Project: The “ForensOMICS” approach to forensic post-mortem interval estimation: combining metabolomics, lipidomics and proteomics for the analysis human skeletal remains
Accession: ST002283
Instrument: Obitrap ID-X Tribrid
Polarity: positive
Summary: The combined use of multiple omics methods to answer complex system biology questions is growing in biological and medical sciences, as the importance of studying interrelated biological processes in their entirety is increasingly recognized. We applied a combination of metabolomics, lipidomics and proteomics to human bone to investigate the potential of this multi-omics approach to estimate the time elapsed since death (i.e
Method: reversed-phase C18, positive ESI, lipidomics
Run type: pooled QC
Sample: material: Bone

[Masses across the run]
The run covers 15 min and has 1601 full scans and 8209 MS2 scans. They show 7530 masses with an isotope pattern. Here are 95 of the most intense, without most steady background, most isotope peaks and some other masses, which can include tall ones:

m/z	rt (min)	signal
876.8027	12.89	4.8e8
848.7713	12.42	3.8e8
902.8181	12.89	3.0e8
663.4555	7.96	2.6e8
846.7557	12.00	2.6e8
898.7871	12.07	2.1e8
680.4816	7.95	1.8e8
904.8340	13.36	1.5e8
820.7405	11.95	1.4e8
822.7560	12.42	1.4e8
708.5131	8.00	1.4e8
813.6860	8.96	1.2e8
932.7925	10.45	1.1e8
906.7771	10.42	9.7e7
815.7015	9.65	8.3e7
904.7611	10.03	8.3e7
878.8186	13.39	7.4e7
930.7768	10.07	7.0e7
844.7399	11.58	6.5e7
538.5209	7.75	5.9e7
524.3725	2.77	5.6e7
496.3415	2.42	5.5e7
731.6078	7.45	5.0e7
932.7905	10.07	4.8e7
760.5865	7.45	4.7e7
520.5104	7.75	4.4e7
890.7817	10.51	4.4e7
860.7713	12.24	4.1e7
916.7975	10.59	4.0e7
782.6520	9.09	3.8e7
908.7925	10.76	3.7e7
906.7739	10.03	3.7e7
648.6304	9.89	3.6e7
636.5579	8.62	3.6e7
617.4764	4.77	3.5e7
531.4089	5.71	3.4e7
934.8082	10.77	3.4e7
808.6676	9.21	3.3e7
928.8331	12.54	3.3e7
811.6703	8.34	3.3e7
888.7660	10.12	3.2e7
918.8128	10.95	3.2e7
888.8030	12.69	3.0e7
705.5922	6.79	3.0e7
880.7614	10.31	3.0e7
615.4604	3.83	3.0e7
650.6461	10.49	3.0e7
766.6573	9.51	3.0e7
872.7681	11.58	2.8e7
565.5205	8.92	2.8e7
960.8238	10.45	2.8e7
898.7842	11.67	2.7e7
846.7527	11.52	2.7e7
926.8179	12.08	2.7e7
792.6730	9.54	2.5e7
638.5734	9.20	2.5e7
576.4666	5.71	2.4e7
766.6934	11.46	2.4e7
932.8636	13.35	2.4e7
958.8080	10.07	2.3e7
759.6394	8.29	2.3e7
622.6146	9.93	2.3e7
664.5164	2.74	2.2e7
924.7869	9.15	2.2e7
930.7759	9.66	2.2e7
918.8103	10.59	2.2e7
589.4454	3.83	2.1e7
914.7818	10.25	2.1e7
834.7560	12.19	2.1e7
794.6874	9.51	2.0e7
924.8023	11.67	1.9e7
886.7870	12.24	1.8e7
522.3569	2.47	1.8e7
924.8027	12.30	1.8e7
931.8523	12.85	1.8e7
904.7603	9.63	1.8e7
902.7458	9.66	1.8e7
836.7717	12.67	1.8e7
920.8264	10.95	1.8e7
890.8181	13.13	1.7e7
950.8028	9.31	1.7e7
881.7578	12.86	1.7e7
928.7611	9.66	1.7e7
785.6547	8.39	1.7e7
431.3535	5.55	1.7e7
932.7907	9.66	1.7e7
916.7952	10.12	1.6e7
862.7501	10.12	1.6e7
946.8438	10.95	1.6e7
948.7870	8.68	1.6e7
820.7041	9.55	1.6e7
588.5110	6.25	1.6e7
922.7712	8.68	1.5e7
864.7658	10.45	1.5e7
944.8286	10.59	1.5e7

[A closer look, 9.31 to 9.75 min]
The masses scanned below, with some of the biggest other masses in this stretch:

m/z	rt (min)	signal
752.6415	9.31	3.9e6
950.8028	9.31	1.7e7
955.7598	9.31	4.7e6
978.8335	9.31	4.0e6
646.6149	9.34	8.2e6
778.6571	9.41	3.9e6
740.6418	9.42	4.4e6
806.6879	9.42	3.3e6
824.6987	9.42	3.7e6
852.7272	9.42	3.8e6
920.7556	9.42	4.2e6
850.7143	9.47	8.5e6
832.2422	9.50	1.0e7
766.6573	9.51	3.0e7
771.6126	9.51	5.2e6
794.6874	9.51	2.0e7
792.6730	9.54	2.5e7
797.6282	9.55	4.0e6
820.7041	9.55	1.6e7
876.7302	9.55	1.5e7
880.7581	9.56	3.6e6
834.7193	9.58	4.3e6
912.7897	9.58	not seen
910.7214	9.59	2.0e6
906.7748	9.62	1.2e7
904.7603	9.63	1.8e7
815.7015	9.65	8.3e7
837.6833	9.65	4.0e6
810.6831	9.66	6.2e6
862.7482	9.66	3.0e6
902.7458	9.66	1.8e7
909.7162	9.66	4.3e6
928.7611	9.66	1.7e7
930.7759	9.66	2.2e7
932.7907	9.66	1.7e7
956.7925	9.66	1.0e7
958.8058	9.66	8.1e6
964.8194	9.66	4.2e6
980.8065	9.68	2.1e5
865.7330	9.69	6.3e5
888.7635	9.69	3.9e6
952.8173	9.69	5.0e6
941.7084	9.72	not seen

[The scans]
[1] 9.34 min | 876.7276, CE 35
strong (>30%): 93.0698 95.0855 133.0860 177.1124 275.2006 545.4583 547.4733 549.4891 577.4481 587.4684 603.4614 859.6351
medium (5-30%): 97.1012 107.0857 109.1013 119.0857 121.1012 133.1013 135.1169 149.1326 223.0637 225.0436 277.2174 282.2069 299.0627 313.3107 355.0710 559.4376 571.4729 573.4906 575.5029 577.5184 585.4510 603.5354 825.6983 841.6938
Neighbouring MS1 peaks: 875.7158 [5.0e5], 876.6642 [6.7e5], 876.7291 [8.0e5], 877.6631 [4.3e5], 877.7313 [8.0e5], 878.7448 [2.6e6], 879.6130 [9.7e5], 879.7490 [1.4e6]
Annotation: The ion is C53H98NO8+. This scan alone may not settle the call.
Fragment ions: 93.0698 = C7H9+; 95.0855 = C7H11+; 97.1012 = C7H13+; 107.0857 = C8H11+; 109.1013 = C8H13+; 119.0857 = C9H11+; 121.1012 = C9H13+; 135.1169 = C10H15+; 149.1326 = C11H17+; 223.0637 = C14H9NO2+•; 275.2006 = C18H27O2+; 277.2174 = C18H29O2+; 282.2069 = C16H28NO3+; 313.3107 = C20H41O2+; 545.4583 = C35H61O4+; 547.4733 = C35H63O4+; 549.4891 = C35H65O4+; 559.4376 = C35H59O5+; 571.4729 = C37H63O4+; 575.5029 = C37H67O4+; 577.4481 = C35H61O6+; 577.5184 = C37H69O4+; 587.4684 = C37H63O5+; 603.4614 = C37H63O6+; 603.5354 = C39H71O4+; 841.6938 = C53H93O7+

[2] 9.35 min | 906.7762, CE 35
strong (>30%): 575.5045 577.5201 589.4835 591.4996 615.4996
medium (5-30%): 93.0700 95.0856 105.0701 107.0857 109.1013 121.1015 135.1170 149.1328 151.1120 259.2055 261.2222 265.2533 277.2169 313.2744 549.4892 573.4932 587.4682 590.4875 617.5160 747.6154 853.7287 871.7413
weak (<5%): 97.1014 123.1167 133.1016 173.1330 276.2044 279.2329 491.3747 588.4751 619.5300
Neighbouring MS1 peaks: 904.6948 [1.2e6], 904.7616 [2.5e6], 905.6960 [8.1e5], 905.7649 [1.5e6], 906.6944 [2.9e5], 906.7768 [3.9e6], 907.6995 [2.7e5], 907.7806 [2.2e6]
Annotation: Ion formula probably C55H104NO8+. Likely class: Glycerolipids.
Fragment ions: 93.0700 = C7H9+; 95.0856 = C7H11+; 97.1014 = C7H13+; 105.0701 = C8H9+; 107.0857 = C8H11+; 109.1013 = C8H13+; 121.1015 = C9H13+; 123.1167 = C9H15+; 135.1170 = C10H15+; 149.1328 = C11H17+; 151.1120 = C10H15O+; 173.1330 = C13H17+; 259.2055 = C18H27O+; 261.2222 = C18H29O+; 265.2533 = C18H33O+; 277.2169 = C18H29O2+; 279.2329 = C18H31O2+; 313.2744 = C19H37O3+; 491.3747 = C30H51O5+; 549.4892 = C35H65O4+; 575.5045 = C37H67O4+; 577.5201 = C37H69O4+; 589.4835 = C37H65O5+; 591.4996 = C37H67O5+; 617.5160 = C39H69O5+; 619.5300 = C39H71O5+; 747.6154 = C46H83O7+; 853.7287 = C55H97O6+; 871.7413 = C55H99O7+

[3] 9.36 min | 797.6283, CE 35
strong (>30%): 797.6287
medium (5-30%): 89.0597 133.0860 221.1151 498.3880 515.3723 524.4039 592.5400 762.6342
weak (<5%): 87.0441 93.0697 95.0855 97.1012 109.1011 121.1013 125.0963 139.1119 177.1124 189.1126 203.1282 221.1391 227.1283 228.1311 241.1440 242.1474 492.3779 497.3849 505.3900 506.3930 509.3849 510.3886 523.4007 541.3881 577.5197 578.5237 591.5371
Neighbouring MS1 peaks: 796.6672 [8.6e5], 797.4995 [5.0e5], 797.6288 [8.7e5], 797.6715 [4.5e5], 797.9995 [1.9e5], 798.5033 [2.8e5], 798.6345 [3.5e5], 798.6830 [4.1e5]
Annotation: Ion formula probably C48H86NaO7+. The spectrum may be mixed.
Fragment ions: 87.0441 = C4H7O2+; 93.0697 = C7H9+; 95.0855 = C7H11+; 97.1012 = C7H13+; 109.1011 = C8H13+; 121.1013 = C9H13+; 125.0963 = C8H13O+; 139.1119 = C9H15O+; 189.1126 = C9H17O4+; 203.1282 = C10H19O4+; 221.1151 = C11H18NaO3+; 227.1283 = C12H19O4+; 241.1440 = C13H21O4+; 497.3849 = C29H53O6+; 505.3900 = C31H53O5+; 509.3849 = C30H53O6+; 523.4007 = C31H55O6+; 541.3881 = C32H54NaO5+; 577.5197 = C37H69O4+; 591.5371 = C38H71O4+; 797.6287 = C48H86NaO7+ (precursor)

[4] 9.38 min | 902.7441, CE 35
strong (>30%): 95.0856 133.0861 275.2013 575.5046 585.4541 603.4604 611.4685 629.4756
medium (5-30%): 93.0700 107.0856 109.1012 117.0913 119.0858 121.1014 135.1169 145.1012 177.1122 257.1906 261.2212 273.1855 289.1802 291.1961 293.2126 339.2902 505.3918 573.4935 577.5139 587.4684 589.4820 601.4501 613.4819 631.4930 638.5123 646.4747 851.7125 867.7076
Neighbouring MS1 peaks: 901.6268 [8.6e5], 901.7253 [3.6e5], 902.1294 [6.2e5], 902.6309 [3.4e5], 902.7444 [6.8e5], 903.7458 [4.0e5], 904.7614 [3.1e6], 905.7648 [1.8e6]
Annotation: Ion formula probably C55H100NO8+. The spectrum may be mixed.
Fragment ions: 93.0700 = C7H9+; 95.0856 = C7H11+; 107.0856 = C8H11+; 109.1012 = C8H13+; 117.0913 = C6H13O2+; 119.0858 = C9H11+; 121.1014 = C9H13+; 135.1169 = C10H15+; 145.1012 = C11H13+; 257.1906 = C18H25O+; 261.2212 = C18H29O+; 273.1855 = C18H25O2+; 275.2013 = C18H27O2+; 289.1802 = C18H25O3+; 291.1961 = C18H27O3+; 339.2902 = C21H39O3+; 575.5046 = C37H67O4+; 585.4541 = C37H61O5+; 587.4684 = C37H63O5+; 589.4820 = C37H65O5+; 603.4604 = C37H63O6+; 613.4819 = C39H65O5+; 629.4756 = C39H65O6+; 631.4930 = C39H67O6+; 638.5123 = C38H70O7+•; 867.7076 = C55H95O7+

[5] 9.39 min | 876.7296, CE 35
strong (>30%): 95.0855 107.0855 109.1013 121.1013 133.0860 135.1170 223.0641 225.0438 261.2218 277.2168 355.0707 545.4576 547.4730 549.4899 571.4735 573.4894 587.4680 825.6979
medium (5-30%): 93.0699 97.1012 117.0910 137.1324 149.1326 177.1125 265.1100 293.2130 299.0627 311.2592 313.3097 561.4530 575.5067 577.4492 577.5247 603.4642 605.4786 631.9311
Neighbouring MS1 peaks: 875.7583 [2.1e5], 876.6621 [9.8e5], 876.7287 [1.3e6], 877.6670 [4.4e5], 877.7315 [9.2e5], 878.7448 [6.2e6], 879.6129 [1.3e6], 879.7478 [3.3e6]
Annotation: Ion formula probably C53H98NO8+.
Fragment ions: 93.0699 = C7H9+; 95.0855 = C7H11+; 97.1012 = C7H13+; 107.0855 = C8H11+; 109.1013 = C8H13+; 117.0910 = C6H13O2+; 121.1013 = C9H13+; 135.1170 = C10H15+; 137.1324 = C10H17+; 149.1326 = C11H17+; 261.2218 = C18H29O+; 265.1100 = C17H15NO2+•; 277.2168 = C18H29O2+; 293.2130 = C21H27N+•; 311.2592 = C19H35O3+; 313.3097 = C20H41O2+; 545.4576 = C35H61O4+; 547.4730 = C35H63O4+; 549.4899 = C35H65O4+; 561.4530 = C35H61O5+; 571.4735 = C37H63O4+; 573.4894 = C37H65O4+; 587.4680 = C37H63O5+; 603.4642 = C37H63O6+; 605.4786 = C37H65O6+

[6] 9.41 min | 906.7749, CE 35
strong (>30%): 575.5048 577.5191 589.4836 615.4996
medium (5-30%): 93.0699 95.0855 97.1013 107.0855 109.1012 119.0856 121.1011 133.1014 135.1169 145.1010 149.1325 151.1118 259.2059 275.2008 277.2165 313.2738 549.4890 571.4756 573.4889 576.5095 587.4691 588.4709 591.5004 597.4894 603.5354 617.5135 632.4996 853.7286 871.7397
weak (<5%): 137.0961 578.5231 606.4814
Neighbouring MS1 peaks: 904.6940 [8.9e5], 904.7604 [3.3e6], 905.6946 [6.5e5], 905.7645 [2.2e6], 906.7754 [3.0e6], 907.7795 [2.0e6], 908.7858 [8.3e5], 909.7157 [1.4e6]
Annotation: Ion formula probably C55H104NO8+. Likely class: Glycerolipids.
Fragment ions: 93.0699 = C7H9+; 95.0855 = C7H11+; 97.1013 = C7H13+; 107.0855 = C8H11+; 109.1012 = C8H13+; 119.0856 = C9H11+; 121.1011 = C9H13+; 135.1169 = C10H15+; 137.0961 = C9H13O+; 145.1010 = C11H13+; 149.1325 = C11H17+; 151.1118 = C10H15O+; 259.2059 = C18H27O+; 275.2008 = C18H27O2+; 277.2165 = C18H29O2+; 313.2738 = C19H37O3+; 549.4890 = C35H65O4+; 573.4889 = C37H65O4+; 575.5048 = C37H67O4+; 577.5191 = C37H69O4+; 589.4836 = C37H65O5+; 591.5004 = C37H67O5+; 603.5354 = C39H71O4+; 617.5135 = C39H69O5+; 853.7286 = C55H97O6+; 871.7397 = C55H99O7+

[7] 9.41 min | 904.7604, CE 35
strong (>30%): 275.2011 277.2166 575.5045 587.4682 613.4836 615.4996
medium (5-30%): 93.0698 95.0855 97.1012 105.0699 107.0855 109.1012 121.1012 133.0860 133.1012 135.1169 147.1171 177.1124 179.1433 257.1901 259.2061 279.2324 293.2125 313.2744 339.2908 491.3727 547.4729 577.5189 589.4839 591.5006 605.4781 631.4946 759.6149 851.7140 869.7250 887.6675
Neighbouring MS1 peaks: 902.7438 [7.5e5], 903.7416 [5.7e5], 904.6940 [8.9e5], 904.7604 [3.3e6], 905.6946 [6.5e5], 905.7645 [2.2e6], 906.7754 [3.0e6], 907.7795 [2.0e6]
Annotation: Ion formula probably C55H102NO8+.
Fragment ions: 93.0698 = C7H9+; 95.0855 = C7H11+; 97.1012 = C7H13+; 105.0699 = C8H9+; 107.0855 = C8H11+; 109.1012 = C8H13+; 121.1012 = C9H13+; 135.1169 = C10H15+; 147.1171 = C11H15+; 179.1433 = C12H19O+; 257.1901 = C18H25O+; 259.2061 = C18H27O+; 275.2011 = C18H27O2+; 277.2166 = C18H29O2+; 279.2324 = C18H31O2+; 293.2125 = C18H29O3+; 313.2744 = C19H37O3+; 339.2908 = C21H39O3+; 491.3727 = C30H51O5+; 547.4729 = C35H63O4+; 575.5045 = C37H67O4+; 577.5189 = C37H69O4+; 587.4682 = C37H63O5+; 589.4839 = C37H65O5+; 591.5006 = C37H67O5+; 605.4781 = C37H65O6+; 615.4996 = C39H67O5+; 631.4946 = C39H67O6+; 759.6149 = C47H83O7+; 851.7140 = C55H95O6+; 869.7250 = C55H97O7+

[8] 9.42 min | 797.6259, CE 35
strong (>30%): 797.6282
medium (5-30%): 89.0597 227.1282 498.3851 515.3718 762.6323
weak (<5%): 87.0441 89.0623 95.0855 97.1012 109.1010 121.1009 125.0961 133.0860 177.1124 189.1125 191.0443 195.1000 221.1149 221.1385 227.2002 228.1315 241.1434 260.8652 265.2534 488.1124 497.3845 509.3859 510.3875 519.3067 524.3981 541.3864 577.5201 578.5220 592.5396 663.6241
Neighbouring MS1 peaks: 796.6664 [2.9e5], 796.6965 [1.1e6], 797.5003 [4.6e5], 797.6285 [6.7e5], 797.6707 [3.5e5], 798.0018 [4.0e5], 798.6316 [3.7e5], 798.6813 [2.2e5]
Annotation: Ion formula probably C48H86NaO7+. The spectrum may be mixed.
Fragment ions: 87.0441 = C4H7O2+; 95.0855 = C7H11+; 97.1012 = C7H13+; 109.1010 = C8H13+; 121.1009 = C9H13+; 125.0961 = C8H13O+; 189.1125 = C9H17O4+; 195.1000 = C9H16NaO3+; 221.1149 = C11H18NaO3+; 227.1282 = C12H19O4+; 227.2002 = C14H27O2+; 241.1434 = C13H21O4+; 265.2534 = C18H33O+; 497.3845 = C29H53O6+; 509.3859 = C30H53O6+; 541.3864 = C32H54NaO5+; 577.5201 = C37H69O4+; 797.6282 = C48H86NaO7+ (precursor)

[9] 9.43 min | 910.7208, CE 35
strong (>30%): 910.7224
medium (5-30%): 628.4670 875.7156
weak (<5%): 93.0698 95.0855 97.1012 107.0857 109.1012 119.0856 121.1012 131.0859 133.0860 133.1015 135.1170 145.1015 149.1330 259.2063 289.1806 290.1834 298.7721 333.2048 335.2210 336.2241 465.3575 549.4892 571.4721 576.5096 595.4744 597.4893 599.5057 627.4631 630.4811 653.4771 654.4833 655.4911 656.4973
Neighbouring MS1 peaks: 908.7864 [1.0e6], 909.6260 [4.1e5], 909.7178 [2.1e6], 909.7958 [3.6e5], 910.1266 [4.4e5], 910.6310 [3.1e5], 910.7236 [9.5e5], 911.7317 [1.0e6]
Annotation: By mass alone: 149.1330 C11H17+, 145.1015 C11H13+, 135.1170 C10H15+, 131.0859 C10H11+, 121.1012 C9H13+, 119.0856 C9H11+, 109.1012 C8H13+, 107.0857 C8H11+, 97.1012 C7H13+, 95.0855 C7H11+, 93.0698 C7H9+. Formula: undetermined. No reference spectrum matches.

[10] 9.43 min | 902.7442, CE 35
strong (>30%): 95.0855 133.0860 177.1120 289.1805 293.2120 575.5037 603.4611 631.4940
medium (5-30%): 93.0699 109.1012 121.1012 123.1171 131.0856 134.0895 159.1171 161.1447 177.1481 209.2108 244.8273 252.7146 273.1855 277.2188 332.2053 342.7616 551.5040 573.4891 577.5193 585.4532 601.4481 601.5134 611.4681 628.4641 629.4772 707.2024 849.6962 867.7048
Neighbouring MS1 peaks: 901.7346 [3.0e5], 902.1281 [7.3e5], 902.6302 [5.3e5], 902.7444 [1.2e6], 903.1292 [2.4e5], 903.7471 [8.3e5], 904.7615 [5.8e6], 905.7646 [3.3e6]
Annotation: Ion formula probably C55H100NO8+. The spectrum may be mixed.
Fragment ions: 93.0699 = C7H9+; 95.0855 = C7H11+; 109.1012 = C8H13+; 121.1012 = C9H13+; 123.1171 = C9H15+; 131.0856 = C10H11+; 159.1171 = C12H15+; 177.1481 = C9H21O3+; 273.1855 = C18H25O2+; 289.1805 = C18H25O3+; 293.2120 = C18H29O3+; 551.5040 = C35H67O4+; 573.4891 = C37H65O4+; 575.5037 = C37H67O4+; 577.5193 = C37H69O4+; 585.4532 = C37H61O5+; 601.4481 = C37H61O6+; 603.4611 = C37H63O6+; 629.4772 = C39H65O6+; 631.4940 = C39H67O6+; 849.6962 = C55H93O6+; 867.7048 = C55H95O7+

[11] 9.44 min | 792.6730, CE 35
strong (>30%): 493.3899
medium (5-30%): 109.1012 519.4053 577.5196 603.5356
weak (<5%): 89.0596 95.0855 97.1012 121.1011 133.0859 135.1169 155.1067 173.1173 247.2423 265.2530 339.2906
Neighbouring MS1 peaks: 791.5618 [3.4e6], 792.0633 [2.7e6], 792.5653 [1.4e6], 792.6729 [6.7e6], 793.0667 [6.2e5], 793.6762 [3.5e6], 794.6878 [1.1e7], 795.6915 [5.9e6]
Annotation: Ion formula probably C48H90NO7+.
Fragment ions: 95.0855 = C7H11+; 109.1012 = C8H13+; 265.2530 = C18H33O+; 493.3899 = C30H53O5+; 519.4053 = C32H55O5+; 577.5196 = C37H69O4+; 603.5356 = C39H71O4+

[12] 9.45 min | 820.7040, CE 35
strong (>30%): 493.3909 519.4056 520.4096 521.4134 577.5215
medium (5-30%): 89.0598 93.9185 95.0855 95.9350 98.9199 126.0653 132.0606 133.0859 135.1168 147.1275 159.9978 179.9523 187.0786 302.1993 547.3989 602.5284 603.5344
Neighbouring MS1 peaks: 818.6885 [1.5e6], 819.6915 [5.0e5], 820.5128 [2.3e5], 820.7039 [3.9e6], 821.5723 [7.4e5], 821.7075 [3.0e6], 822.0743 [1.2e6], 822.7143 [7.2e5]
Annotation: Ion C50H94NO7+, likely [M+NH4]+ of C50H90O7; structure open.
Fragment ions: 95.0855 = C7H11+; 135.1168 = C10H15+; 493.3909 = C30H53O5+; 519.4056 = C32H55O5+; 577.5215 = C37H69O4+; 602.5284 = C39H70O4+•; 603.5344 = C39H71O4+

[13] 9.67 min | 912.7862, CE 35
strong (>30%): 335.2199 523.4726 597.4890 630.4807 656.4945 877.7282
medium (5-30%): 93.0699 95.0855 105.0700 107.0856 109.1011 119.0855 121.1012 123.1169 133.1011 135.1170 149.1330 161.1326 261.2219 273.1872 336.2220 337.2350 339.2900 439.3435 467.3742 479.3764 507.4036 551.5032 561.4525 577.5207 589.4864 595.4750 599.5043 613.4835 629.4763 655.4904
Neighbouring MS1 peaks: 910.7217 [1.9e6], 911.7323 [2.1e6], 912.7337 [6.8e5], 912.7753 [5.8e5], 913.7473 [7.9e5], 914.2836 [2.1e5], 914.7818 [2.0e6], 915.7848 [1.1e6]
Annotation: By mass alone: 161.1326 C12H17+, 149.1330 C11H17+, 135.1170 C10H15+, 123.1169 C9H15+, 121.1012 C9H13+, 119.0855 C9H11+, 109.1011 C8H13+, 107.0856 C8H11+, 105.0700 C8H9+, 95.0855 C7H11+, 93.0699 C7H9+. Formula: undetermined. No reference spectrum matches.

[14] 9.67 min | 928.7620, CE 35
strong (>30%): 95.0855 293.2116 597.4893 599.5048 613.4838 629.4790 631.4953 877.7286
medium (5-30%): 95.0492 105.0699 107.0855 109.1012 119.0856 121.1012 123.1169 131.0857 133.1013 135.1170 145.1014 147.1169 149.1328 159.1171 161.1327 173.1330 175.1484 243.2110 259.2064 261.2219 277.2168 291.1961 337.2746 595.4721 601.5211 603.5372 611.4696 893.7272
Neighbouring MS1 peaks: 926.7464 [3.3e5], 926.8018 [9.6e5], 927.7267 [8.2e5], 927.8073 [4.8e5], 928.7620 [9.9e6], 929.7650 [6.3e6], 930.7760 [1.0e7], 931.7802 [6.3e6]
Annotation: Ion C57H102NO8+, likely [M+NH4]+ of C57H98O8; structure open. Likely class: Glycerolipids.
Fragment ions: 95.0492 = C6H7O+; 95.0855 = C7H11+; 105.0699 = C8H9+; 107.0855 = C8H11+; 109.1012 = C8H13+; 119.0856 = C9H11+; 121.1012 = C9H13+; 123.1169 = C9H15+; 131.0857 = C10H11+; 135.1170 = C10H15+; 145.1014 = C11H13+; 147.1169 = C11H15+; 149.1328 = C11H17+; 159.1171 = C12H15+; 161.1327 = C12H17+; 173.1330 = C13H17+; 175.1484 = C13H19+; 243.2110 = C18H27+; 259.2064 = C18H27O+; 261.2219 = C18H29O+; 277.2168 = C18H29O2+; 291.1961 = C18H27O3+; 293.2116 = C18H29O3+; 337.2746 = C21H37O3+; 595.4721 = C39H63O4+; 597.4893 = C39H65O4+; 599.5048 = C39H67O4+; 601.5211 = C39H69O4+; 611.4696 = C39H63O5+; 613.4838 = C39H65O5+; 629.4790 = C39H65O6+; 631.4953 = C39H67O6+; 893.7272 = C57H97O7+

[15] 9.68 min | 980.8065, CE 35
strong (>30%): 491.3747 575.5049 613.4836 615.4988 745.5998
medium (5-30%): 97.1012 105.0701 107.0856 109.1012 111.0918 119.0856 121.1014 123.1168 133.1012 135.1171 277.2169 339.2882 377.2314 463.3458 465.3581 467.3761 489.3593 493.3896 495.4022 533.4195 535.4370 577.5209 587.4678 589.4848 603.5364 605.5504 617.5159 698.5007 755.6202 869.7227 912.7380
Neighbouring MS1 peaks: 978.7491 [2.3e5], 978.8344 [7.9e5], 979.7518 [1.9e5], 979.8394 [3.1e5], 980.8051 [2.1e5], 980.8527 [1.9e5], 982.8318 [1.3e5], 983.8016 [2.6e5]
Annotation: By mass alone: 135.1171 C10H15+, 123.1168 C9H15+, 121.1014 C9H13+, 119.0856 C9H11+, 111.0918 C6H11N2+, 109.1012 C8H13+, 107.0856 C8H11+, 105.0701 C8H9+, 97.1012 C7H13+. Formula: undetermined. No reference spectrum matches.

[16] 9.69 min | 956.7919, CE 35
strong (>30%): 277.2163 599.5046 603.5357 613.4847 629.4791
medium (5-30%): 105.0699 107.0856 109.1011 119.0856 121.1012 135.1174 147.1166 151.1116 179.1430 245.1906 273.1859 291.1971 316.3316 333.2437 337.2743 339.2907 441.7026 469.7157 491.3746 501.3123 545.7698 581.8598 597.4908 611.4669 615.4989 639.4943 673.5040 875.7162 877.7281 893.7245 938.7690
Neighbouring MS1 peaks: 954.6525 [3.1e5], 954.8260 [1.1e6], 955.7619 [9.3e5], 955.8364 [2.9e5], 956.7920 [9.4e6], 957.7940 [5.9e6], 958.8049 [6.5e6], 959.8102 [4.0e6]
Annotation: Ion C59H106NO8+, likely [M+NH4]+ of C59H102O8; structure open.
Fragment ions: 105.0699 = C8H9+; 107.0856 = C8H11+; 109.1011 = C8H13+; 119.0856 = C9H11+; 121.1012 = C9H13+; 135.1174 = C10H15+; 147.1166 = C11H15+; 151.1116 = C10H15O+; 179.1430 = C12H19O+; 245.1906 = C17H25O+; 273.1859 = C18H25O2+; 277.2163 = C18H29O2+; 291.1971 = C21H25N+•; 333.2437 = C21H33O3+; 337.2743 = C21H37O3+; 339.2907 = C21H39O3+; 491.3746 = C30H51O5+; 599.5046 = C39H67O4+; 603.5357 = C39H71O4+; 611.4669 = C39H63O5+; 613.4847 = C39H65O5+; 615.4989 = C39H67O5+; 629.4791 = C39H65O6+; 673.5040 = C41H69O7+; 875.7162 = C57H95O6+; 877.7281 = C57H97O6+; 893.7245 = C57H97O7+

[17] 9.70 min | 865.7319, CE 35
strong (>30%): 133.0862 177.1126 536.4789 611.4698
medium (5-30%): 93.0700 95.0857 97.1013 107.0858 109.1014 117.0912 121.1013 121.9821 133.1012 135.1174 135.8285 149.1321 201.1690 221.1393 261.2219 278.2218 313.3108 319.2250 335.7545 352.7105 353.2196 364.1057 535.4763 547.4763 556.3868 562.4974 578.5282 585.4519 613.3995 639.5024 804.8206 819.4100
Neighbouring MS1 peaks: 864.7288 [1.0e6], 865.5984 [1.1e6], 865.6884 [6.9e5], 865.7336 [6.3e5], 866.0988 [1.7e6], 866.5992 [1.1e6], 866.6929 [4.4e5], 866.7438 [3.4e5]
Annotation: The ion is C56H97O6+. This scan alone may not settle the call. The spectrum may be mixed.
Fragment ions: 93.0700 = C7H9+; 95.0857 = C7H11+; 97.1013 = C7H13+; 107.0858 = C8H11+; 109.1014 = C8H13+; 117.0912 = C6H13O2+; 121.1013 = C9H13+; 135.1174 = C10H15+; 149.1321 = C11H17+; 261.2219 = C18H29O+; 313.3108 = C20H41O2+; 562.4974 = C36H66O4+•; 585.4519 = C37H61O5+; 611.4698 = C39H63O5+

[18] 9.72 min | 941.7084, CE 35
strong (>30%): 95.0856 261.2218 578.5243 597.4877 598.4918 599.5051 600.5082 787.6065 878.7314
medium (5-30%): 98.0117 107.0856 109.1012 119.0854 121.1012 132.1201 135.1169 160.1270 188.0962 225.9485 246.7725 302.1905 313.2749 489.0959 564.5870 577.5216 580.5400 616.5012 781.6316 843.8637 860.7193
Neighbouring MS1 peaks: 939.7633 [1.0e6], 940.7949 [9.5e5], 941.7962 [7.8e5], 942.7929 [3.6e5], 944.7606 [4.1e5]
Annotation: By mass alone: 135.1169 C10H15+, 121.1012 C9H13+, 119.0854 C9H11+, 109.1012 C8H13+, 107.0856 C8H11+, 95.0856 C7H11+. Formula: undetermined. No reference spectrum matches.

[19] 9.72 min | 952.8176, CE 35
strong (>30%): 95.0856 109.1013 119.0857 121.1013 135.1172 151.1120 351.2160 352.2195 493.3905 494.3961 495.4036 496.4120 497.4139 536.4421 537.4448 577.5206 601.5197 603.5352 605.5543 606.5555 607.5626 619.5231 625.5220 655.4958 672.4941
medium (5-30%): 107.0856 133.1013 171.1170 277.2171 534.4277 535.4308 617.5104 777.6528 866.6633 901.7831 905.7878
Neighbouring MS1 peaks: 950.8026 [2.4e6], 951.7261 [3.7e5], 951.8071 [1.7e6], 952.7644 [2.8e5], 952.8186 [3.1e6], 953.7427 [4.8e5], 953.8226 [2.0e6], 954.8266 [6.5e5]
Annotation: By mass alone: 171.1170 C13H15+, 151.1120 C10H15O+, 135.1172 C10H15+, 121.1013 C9H13+, 119.0857 C9H11+, 109.1013 C8H13+, 107.0856 C8H11+, 95.0856 C7H11+. Formula: undetermined. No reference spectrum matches.

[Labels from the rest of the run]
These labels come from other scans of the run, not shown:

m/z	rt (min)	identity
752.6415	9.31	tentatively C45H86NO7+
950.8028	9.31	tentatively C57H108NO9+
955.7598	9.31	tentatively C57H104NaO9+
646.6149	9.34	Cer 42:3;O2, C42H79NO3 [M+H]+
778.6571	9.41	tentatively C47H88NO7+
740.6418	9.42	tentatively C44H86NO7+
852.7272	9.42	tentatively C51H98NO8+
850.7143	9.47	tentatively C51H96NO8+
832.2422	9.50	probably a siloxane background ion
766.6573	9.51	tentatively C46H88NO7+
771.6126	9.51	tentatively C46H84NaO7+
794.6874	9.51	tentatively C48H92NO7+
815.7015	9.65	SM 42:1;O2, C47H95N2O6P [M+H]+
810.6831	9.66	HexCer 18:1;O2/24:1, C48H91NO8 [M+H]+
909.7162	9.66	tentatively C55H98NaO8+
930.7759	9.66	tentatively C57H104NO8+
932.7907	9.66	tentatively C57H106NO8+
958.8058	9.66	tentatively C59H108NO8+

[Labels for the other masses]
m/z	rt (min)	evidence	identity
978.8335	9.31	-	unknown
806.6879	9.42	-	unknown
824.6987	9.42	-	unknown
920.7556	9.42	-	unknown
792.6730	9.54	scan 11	tentatively C48H90NO7+
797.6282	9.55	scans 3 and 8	tentatively C48H86NaO7+ (the spectrum may be mixed)
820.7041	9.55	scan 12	probably C50H90O7 [M+NH4]+
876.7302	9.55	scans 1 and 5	probably C53H98NO8+
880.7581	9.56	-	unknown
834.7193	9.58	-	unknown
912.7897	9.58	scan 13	unknown
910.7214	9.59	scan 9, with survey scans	probably an isotope peak of 909.7162
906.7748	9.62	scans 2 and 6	tentatively C55H104NO8+
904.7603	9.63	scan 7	tentatively C55H102NO8+
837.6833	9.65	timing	probably [M+Na]+ of the molecule that gives 815.7015 (SM 42:1;O2)
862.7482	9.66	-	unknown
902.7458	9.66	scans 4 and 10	tentatively C55H100NO8+ (the spectrum may be mixed)
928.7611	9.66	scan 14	probably C57H98O8 [M+NH4]+
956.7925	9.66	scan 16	probably C59H102O8 [M+NH4]+
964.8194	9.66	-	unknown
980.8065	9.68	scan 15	unknown
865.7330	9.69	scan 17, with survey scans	probably an isotope peak of 864.7296, and not the ion that its scan alone suggests
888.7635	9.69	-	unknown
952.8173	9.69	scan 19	unknown
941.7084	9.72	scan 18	unknown

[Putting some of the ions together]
- At 9.65 min, 2 masses probably come from one molecule, SM 42:1;O2 (C47H95N2O6P): 815.7015 [M+H]+ and 837.6833 [M+Na]+.